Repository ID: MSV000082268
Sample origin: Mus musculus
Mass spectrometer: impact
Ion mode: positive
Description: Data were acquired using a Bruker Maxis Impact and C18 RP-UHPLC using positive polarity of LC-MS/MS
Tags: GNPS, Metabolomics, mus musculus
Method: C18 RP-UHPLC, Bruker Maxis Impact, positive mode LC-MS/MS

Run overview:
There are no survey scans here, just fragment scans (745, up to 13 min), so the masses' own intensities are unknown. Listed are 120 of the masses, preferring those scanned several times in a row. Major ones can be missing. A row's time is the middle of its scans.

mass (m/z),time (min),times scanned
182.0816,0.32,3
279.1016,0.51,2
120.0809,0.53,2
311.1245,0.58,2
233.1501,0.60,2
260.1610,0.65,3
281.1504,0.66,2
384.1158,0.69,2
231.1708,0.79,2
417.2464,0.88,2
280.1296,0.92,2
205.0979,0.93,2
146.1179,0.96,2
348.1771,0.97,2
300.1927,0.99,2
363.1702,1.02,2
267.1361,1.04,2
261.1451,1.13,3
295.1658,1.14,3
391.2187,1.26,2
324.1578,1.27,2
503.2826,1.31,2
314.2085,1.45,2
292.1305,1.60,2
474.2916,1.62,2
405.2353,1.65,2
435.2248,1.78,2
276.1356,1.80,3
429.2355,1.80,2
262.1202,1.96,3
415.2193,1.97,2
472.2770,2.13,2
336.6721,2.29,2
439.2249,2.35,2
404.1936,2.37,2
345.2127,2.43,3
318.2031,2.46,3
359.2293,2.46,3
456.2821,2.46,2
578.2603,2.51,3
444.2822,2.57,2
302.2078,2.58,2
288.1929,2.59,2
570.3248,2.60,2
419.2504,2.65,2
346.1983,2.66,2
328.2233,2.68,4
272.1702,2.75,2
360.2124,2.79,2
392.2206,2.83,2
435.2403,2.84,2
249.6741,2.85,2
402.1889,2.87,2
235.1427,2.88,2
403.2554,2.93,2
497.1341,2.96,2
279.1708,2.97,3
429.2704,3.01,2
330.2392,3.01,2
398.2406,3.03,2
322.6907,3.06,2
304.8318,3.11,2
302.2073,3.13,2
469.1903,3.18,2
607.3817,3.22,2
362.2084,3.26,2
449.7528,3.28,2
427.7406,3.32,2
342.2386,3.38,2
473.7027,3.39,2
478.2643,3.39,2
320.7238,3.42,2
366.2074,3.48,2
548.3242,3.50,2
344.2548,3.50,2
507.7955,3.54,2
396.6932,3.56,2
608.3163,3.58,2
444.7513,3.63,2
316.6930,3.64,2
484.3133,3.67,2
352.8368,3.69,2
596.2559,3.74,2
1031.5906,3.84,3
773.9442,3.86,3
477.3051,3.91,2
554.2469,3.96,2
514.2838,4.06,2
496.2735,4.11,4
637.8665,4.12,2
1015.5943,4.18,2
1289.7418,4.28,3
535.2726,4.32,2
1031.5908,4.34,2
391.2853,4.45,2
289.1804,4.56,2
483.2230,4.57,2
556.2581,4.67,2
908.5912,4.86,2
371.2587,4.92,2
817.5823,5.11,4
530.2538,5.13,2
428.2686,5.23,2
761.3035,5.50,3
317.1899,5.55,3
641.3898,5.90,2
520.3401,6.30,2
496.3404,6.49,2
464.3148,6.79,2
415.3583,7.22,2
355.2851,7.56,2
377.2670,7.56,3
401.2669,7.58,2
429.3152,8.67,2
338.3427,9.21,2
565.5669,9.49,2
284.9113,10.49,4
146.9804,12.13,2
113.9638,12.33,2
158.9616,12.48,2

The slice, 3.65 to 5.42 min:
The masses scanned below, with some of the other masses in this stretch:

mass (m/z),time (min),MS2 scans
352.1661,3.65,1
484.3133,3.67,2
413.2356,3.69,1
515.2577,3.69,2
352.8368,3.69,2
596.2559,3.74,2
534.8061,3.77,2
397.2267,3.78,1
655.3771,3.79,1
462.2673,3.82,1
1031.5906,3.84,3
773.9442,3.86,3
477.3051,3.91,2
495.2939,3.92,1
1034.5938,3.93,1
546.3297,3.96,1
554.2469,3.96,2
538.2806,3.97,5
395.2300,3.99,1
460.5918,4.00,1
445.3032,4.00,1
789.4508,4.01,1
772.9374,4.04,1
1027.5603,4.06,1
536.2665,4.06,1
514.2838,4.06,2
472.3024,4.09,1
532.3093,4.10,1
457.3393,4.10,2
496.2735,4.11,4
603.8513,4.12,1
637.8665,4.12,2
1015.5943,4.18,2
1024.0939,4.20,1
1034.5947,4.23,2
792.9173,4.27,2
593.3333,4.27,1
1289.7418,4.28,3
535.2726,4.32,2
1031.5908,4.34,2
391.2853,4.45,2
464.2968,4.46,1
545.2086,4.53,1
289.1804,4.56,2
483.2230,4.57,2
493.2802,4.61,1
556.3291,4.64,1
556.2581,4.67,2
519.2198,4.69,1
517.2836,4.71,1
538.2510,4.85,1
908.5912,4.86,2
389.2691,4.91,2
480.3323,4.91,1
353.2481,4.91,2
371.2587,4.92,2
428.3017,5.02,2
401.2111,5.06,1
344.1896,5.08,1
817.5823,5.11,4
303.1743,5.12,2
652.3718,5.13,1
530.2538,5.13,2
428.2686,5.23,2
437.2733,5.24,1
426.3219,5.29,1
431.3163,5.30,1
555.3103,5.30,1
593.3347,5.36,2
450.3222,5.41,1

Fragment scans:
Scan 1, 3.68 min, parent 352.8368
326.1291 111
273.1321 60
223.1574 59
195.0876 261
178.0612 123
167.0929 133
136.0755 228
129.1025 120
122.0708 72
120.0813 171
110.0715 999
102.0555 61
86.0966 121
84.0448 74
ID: By mass alone: 122.0708 C6H8N3+, 110.0715 C5H8N3+, 102.0555 C4H8NO2+, 86.0966 C5H12N+, 84.0448 C4H6NO+. Formula: undetermined. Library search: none.

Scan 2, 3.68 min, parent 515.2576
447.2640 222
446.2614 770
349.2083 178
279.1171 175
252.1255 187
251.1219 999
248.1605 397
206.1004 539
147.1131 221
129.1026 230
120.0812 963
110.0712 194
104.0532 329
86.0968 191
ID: By mass alone: 147.1131 C6H15N2O2+, 110.0712 C5H8N3+, 86.0968 C5H12N+. Formula: undetermined. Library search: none.

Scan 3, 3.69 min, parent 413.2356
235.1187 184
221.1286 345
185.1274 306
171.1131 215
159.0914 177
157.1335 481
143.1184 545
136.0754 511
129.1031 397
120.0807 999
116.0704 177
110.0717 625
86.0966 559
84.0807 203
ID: By mass alone: 171.1131 C8H15N2O2+, 143.1184 C7H15N2O+, 116.0704 C5H10NO2+, 86.0966 C5H12N+, 84.0807 C5H10N+. Formula: undetermined. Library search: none.

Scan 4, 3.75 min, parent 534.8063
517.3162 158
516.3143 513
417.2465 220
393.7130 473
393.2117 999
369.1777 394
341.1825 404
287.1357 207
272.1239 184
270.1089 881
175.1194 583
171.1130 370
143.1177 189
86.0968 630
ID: By mass alone: 86.0968 C5H12N+. Formula: undetermined. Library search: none.

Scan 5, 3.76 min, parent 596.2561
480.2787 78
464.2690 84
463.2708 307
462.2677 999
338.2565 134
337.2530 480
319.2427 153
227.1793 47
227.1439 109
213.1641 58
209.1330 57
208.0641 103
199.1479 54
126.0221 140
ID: Fragment formulas: 337.2530 C24H33O+, 319.2427 C24H31+. Composition C26H46NO10S2+; not identified further.

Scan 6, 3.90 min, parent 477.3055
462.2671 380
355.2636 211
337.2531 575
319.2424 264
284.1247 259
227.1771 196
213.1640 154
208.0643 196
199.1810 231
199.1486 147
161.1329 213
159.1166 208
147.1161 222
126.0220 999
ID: By mass alone: 161.1329 C12H17+, 159.1166 C12H15+. Formula: undetermined. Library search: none.

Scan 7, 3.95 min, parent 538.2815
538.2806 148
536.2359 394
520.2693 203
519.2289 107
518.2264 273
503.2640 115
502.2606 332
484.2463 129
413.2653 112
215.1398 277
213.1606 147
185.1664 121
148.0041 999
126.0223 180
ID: Precursor loses H2O to 520.2693, 2 H2O to 502.2606. Peaks explained: 520.2693 C26H43NNaO6S+, 413.2653 C24H38NaO4+, 126.0223 C2H8NO3S+. Likely formula C26H45NO7S ([M+Na]+, ion C26H45NNaO7S+). (p = 0.96) Likely class: Steroids and steroid derivatives.

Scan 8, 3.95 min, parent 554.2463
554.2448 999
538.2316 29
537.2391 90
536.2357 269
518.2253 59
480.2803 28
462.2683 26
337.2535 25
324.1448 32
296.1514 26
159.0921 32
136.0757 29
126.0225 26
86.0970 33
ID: Precursor loses H2O to 536.2357, 2 H2O to 518.2253. By mass alone: 159.0921 C10H11N2+, 86.0970 C5H12N+. Formula: undetermined. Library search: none.

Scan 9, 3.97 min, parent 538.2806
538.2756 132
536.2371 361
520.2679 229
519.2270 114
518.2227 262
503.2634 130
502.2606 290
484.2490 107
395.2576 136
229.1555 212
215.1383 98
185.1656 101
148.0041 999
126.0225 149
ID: Precursor loses 2 H2O to 502.2606, 3 H2O to 484.2490. Likely formula C26H45NO7S ([M+Na]+, ion C26H45NNaO7S+). (p = 0.97) Likely class: Steroids and steroid derivatives.

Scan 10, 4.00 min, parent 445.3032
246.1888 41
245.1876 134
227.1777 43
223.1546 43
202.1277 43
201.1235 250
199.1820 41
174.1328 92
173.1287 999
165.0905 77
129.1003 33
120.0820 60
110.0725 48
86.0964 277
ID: Likely formula C21H40N4O6 ([M+H]+, ion C21H41N4O6+). (p = 0.95)

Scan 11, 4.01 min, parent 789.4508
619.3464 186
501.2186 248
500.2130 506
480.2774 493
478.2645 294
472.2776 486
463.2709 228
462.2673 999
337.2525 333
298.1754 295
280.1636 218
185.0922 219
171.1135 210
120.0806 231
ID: Likely formula C38H60N8O10 ([M+H]+, ion C38H61N8O10+). A better scan would help confirm this. (p = 0.84)

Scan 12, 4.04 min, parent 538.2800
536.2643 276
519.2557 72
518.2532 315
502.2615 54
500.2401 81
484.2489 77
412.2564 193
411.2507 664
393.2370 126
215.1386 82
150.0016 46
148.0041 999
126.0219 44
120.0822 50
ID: Likely formula C26H45NO7S ([M+Na]+, ion C26H45NNaO7S+). (p = 0.92). Likely class: Steroids and steroid derivatives.
Structure candidates for C26H45NO7S [M+Na]+, most likely first: taurohyocholic acid, CC(CCC(=O)NCCS(=O)(=O)O)C1CCC2C3C(O)C(O)C4CC(O)CCC4(C)C3CCC12C: 16%; Taurocholic acid, CC(CCC(=O)NCCS(=O)(=O)O)C1CCC2C3C(O)CC4CC(O)CCC4(C)C3CC(O)C12C: 12%; CC(CCC(=O)NCCS(=O)(=O)O)C1CCC2C3CC(O)C4CC(O)CCC4(C)C3CC(O)C12C: 4%; CC(CCC(=O)NCCS(=O)(=O)O)C1CCC2C3C(O)CC4CC(O)CCC4(C)C3C(O)CC12C: 3%; something else: 65%

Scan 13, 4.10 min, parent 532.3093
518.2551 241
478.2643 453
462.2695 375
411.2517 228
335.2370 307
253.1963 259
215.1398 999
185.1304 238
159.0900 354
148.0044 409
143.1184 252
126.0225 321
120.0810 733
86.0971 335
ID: By mass alone: 143.1184 C7H15N2O+, 86.0971 C5H12N+. Formula: undetermined. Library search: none.

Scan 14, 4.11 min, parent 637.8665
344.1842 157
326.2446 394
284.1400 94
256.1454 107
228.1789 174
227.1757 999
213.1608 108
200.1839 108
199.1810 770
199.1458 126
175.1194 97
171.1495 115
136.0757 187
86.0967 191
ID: By mass alone: 171.1495 C9H19N2O+, 86.0967 C5H12N+. Formula: undetermined. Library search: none.

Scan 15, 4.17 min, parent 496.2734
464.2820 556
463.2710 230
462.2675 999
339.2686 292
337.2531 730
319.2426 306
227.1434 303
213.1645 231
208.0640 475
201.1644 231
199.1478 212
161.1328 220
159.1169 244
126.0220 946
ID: Ion formula probably C26H42NO6S+. (p = 0.88) Likely class: Steroids and steroid derivatives.

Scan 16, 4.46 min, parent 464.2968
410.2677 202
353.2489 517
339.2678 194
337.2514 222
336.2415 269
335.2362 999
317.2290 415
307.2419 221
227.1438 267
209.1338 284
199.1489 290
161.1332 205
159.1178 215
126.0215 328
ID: By mass alone: 161.1332 C12H17+, 159.1178 C12H15+. Formula: undetermined. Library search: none.

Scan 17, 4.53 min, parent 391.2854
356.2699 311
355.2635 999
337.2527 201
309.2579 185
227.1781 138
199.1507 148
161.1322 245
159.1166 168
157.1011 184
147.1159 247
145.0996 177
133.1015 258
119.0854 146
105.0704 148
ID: Precursor loses 2 H2O to 355.2635, 3 H2O to 337.2527. Peaks explained: 355.2635 C24H35O2+, 337.2527 C24H33O+, 309.2579 C23H33+, 161.1322 C12H17+, 157.1011 C12H13+, 133.1015 C10H13+. [M+H-H2O]+ of C24H40O5; probably cholic acid, CC(CCC(=O)O)C1CCC2C3C(O)CC4CC(O)CCC4(C)C3CC(O)C12C or a near isomer. (p = 0.73). Likely class: Steroids and steroid derivatives.
Structure candidates, most likely first: cholic acid, CC(CCC(=O)O)C1CCC2C3C(O)CC4CC(O)CCC4(C)C3CC(O)C12C as [M+H-H2O]+: 35%; CC(CCC(=O)O)C1CCC2C3CCC4CC(O)CCC4(C)C34OC4CC12C as [M+H]+: 4%; 3beta-Hydroxy-11-oxo-5beta-cholan-24-oic Acid, CC(CCC(=O)O)C1CCC2C3CCC4CC(O)CCC4(C)C3C(=O)CC12C as [M+H]+: 4%; CC(CCC(=O)O)C1CCC2C3C(O)CC4CC(O)CCC4(C)C3C(O)CC12C as [M+H-H2O]+: 4%; 3alpha,12alpha,15alpha-Trihydroxy-5beta-cholan-24-oic Acid, CC(CCC(=O)O)C1CC(O)C2C3CCC4CC(O)CCC4(C)C3CC(O)C12C as [M+H-H2O]+: 4%; something else: 49%

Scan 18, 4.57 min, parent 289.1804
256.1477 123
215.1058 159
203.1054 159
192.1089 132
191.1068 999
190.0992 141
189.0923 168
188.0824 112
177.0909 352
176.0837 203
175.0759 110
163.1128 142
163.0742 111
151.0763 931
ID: Fragments: 191.1068 C12H15O2+, 177.0909 C11H13O2+, 163.1128 C11H15O+, 151.0763 C9H11O2+. Likely formula C18H24O3 ([M+H]+, ion C18H25O3+). (p = 0.87)

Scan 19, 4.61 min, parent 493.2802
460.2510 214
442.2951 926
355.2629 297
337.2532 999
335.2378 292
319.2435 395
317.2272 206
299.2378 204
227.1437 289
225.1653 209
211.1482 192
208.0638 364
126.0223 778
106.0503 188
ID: By mass alone: 106.0503 C3H8NO3+. Formula: undetermined. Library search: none.

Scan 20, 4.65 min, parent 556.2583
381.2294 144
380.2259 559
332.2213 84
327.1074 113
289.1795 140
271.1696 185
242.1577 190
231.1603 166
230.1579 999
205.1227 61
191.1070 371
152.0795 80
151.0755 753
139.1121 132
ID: Precursor loses C6H8O6 to 380.2259. Fragment formulas: 230.1579 C12H24NOS+, 151.0755 C9H11O2+. Likely formula C27H41NO9S ([M+H]+, ion C27H42NO9S+). (p = 0.89).
Structure candidates for C27H41NO9S [M+H]+, most likely first: CSCCNC(=O)C(C)CCCC1(C)CCc2cc(OC3OC(C(=O)O)C(O)C(O)C3O)c(C)c(C)c2O1 (in silico): 17%; something else: 83%

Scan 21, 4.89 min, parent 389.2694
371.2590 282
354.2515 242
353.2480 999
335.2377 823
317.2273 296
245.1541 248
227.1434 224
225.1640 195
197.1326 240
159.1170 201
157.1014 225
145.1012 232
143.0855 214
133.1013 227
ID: Precursor loses H2O to 371.2590, 2 H2O to 353.2480, 3 H2O to 335.2377. Assigned product ions: 371.2590 C24H35O3+, 353.2480 C24H33O2+, 335.2377 C24H31O+, 317.2273 C24H29+. Likely 7-Ketodeoxycholic acid, CC(CCC(=O)O)C1CCC2C3C(=O)CC4CC(O)CCC4(C)C3CC(O)C12C (C24H38O5, [M+H-H2O]+). (p = 0.74). Likely class: Steroids and steroid derivatives.
Structure candidates, most likely first: 7-Ketodeoxycholic acid, CC(CCC(=O)O)C1CCC2C3C(=O)CC4CC(O)CCC4(C)C3CC(O)C12C as [M+H-H2O]+: 74%; 9(11),(5beta)-Cholenic acid-3alpha-ol-12-one, CC(CCC(=O)O)C1CCC2C3CCC4CC(O)CCC4(C)C3=CC(=O)C12C as [M+H]+: 4%; something else: 22%

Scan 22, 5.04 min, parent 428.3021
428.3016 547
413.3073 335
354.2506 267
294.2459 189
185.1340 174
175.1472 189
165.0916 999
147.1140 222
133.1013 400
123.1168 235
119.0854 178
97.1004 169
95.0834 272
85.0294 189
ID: Ion formula probably C23H42NO6+. (p = 0.56)

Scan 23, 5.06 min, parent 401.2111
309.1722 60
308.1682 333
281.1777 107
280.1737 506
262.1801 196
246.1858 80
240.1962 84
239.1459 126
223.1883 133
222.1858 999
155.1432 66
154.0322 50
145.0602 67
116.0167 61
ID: Likely formula C19H32N2O5S ([M+H]+, ion C19H33N2O5S+). (p = 0.76) Likely class: Carboxylic acids and derivatives. A better scan would help confirm this.

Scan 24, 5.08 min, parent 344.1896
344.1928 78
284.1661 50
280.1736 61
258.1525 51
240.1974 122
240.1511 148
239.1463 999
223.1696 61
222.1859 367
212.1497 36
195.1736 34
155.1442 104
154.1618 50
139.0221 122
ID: Ion formula probably C17H30NO4S+. (p = 0.57)

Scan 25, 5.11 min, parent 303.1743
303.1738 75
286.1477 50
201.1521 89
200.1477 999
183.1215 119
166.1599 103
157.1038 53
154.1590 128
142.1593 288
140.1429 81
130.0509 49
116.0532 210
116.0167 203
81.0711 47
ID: [M+H]+ of C14H26N2O3S; probably 2-[(2-octyl-1,3-thiazolidine-4-carbonyl)amino]acetic acid, CCCCCCCCC1NC(C(=O)NCC(=O)O)CS1 or a near isomer. (p = 0.71) Likely class: Carboxylic acids and derivatives.

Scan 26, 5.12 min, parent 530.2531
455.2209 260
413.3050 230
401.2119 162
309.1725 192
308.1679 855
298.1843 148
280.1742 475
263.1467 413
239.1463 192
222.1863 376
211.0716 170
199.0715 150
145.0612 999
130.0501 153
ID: Precursor loses C2H5NO2 to 455.2209, C5H7NO3 to 401.2119. By mass alone: 145.0612 C5H9N2O3+, 130.0501 C5H8NO3+. Candidate ion formulas, none certain: C24H40N3O8S+, score 0.35. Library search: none.

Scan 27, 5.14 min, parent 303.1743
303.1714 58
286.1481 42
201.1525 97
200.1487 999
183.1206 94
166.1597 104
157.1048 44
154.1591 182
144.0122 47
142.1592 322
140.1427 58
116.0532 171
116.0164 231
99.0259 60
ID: Composition C14H27N2O3S+; not identified further. (p = 0.98) Likely class: Carboxylic acids and derivatives.

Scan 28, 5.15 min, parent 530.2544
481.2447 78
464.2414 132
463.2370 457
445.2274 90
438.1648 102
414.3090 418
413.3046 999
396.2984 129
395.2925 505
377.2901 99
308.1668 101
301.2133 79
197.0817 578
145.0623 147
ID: Formula: undetermined. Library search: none.

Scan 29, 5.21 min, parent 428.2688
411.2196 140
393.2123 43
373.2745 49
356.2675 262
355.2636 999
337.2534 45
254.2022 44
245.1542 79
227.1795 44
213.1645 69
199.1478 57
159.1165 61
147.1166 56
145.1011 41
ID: By mass alone: 159.1165 C12H15+, 147.1166 C11H15+. Formula: undetermined. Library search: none.

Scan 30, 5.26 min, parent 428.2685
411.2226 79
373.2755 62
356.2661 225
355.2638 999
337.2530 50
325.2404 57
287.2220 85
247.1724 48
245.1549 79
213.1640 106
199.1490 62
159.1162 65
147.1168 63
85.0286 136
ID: By mass alone: 159.1162 C12H15+, 147.1168 C11H15+, 85.0286 C4H5O2+. Formula: undetermined. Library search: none.

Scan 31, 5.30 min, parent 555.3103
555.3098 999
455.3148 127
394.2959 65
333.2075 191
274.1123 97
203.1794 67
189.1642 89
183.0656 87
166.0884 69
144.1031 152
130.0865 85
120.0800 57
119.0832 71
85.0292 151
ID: By mass alone: 130.0865 C6H12NO2+, 85.0292 C4H5O2+. Formula: undetermined. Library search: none.

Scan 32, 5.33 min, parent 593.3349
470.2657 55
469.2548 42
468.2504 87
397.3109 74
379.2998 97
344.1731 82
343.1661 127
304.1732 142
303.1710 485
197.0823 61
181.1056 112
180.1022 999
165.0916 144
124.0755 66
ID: Tentatively Urobilinogen, CCC1=C(C)C(Cc2[nH]c(Cc3[nH]c(CC4NC(=O)C(C)=C4CC)c(C)c3CCC(=O)O)c(CCC(=O)O)c2C)NC1=O (C33H44N4O6, [M+H]+). (p = 0.62). Likely class: Tetrapyrroles and derivatives.
Structure candidates for C33H44N4O6 [M+H]+, most likely first: Urobilinogen, CCC1=C(C)C(Cc2[nH]c(Cc3[nH]c(CC4NC(=O)C(C)=C4CC)c(C)c3CCC(=O)O)c(CCC(=O)O)c2C)NC1=O: 62%; CCC1=C(C)C(Cc2[nH]c(Cc3[nH]c(CC4NC(=O)C(CC)=C4C)c(C)c3CCC(=O)O)c(CCC(=O)O)c2C)NC1=O: 6%; something else: 32%

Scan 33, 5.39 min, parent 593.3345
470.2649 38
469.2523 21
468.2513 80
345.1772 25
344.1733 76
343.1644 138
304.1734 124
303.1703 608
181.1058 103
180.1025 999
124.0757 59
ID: Fragment formulas: 343.1644 C19H23N2O4+, 303.1703 C17H23N2O3+, 180.1025 C10H14NO2+. Tentatively Urobilinogen, CCC1=C(C)C(Cc2[nH]c(Cc3[nH]c(CC4NC(=O)C(C)=C4CC)c(C)c3CCC(=O)O)c(CCC(=O)O)c2C)NC1=O (C33H44N4O6, [M+H]+). (p = 0.65). Likely class: Tetrapyrroles and derivatives.
Structure candidates for C33H44N4O6 [M+H]+, most likely first: Urobilinogen, CCC1=C(C)C(Cc2[nH]c(Cc3[nH]c(CC4NC(=O)C(C)=C4CC)c(C)c3CCC(=O)O)c(CCC(=O)O)c2C)NC1=O: 65%; CCC1=C(C)C(Cc2[nH]c(Cc3[nH]c(CC4NC(=O)C(CC)=C4C)c(C)c3CCC(=O)O)c(CCC(=O)O)c2C)NC1=O: 6%; something else: 29%

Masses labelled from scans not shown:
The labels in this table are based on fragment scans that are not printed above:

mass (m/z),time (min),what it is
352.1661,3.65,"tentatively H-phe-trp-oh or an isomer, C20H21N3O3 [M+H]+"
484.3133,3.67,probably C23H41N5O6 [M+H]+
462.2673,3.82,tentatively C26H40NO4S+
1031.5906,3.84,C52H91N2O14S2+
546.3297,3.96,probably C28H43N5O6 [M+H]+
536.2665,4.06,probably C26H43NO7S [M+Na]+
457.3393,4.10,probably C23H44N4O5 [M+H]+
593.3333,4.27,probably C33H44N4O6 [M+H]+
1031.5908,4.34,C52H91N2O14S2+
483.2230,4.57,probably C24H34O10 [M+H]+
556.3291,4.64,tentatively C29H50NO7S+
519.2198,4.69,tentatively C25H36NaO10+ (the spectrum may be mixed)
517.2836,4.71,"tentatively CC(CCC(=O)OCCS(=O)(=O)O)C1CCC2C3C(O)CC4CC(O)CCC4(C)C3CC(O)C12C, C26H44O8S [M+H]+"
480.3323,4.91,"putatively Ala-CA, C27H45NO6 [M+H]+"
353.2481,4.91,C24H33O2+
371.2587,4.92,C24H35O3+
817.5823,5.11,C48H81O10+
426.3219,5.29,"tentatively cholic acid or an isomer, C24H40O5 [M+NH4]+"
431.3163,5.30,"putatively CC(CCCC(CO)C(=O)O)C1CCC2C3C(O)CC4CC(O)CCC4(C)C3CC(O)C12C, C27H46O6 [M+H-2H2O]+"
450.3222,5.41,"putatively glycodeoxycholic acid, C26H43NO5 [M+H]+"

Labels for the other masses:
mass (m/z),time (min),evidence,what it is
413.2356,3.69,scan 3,not assigned
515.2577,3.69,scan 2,not assigned
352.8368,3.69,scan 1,not assigned
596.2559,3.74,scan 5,probably C26H46NO10S2+
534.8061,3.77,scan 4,not assigned
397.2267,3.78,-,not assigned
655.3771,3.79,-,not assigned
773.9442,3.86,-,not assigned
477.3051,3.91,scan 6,not assigned
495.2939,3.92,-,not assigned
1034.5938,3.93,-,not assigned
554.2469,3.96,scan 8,not assigned
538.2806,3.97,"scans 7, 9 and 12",probably C26H45NO7S [M+Na]+
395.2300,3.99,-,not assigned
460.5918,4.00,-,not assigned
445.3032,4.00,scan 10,probably C21H40N4O6 [M+H]+
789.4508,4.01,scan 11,probably C38H60N8O10 [M+H]+
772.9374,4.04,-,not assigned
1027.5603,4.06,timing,probably [2M+H]+ of the molecule that gives 536.2665 (C26H43NO7S)
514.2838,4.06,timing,probably [M+H]+ of the molecule that gives 536.2665 (C26H43NO7S)
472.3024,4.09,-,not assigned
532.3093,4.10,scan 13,not assigned
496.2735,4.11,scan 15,tentatively C26H42NO6S+
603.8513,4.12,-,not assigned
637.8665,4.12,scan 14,not assigned
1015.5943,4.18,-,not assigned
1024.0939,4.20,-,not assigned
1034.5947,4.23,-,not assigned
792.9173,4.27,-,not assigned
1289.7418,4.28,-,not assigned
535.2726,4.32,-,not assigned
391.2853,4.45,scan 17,"likely cholic acid or an isomer, C24H40O5 [M+H-H2O]+"
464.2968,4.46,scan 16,not assigned
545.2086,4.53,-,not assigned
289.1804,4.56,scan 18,probably C18H24O3 [M+H]+
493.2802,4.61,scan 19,not assigned
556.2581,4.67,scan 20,probably C27H41NO9S [M+H]+
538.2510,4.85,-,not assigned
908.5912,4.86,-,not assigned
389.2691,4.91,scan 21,"likely 7-Ketodeoxycholic acid, C24H38O5 [M+H-H2O]+"
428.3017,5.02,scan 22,tentatively C23H42NO6+
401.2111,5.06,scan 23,probably C19H32N2O5S [M+H]+
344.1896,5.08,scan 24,tentatively C17H30NO4S+
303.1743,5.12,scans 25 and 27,"likely 2-[(2-octyl-1,3-thiazolidine-4-carbonyl)amino]acetic acid or an isomer, C14H26N2O3S [M+H]+"
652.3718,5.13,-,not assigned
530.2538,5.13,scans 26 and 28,not assigned
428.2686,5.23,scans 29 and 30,not assigned
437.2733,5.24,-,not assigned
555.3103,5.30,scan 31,not assigned
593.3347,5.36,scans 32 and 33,"tentatively Urobilinogen, C33H44N4O6 [M+H]+"

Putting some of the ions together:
- At 4.06 min, 3 masses probably come from one molecule, C26H43NO7S: 536.2665 [M+Na]+, 514.2838 [M+H]+ and 1027.5603 [2M+H]+.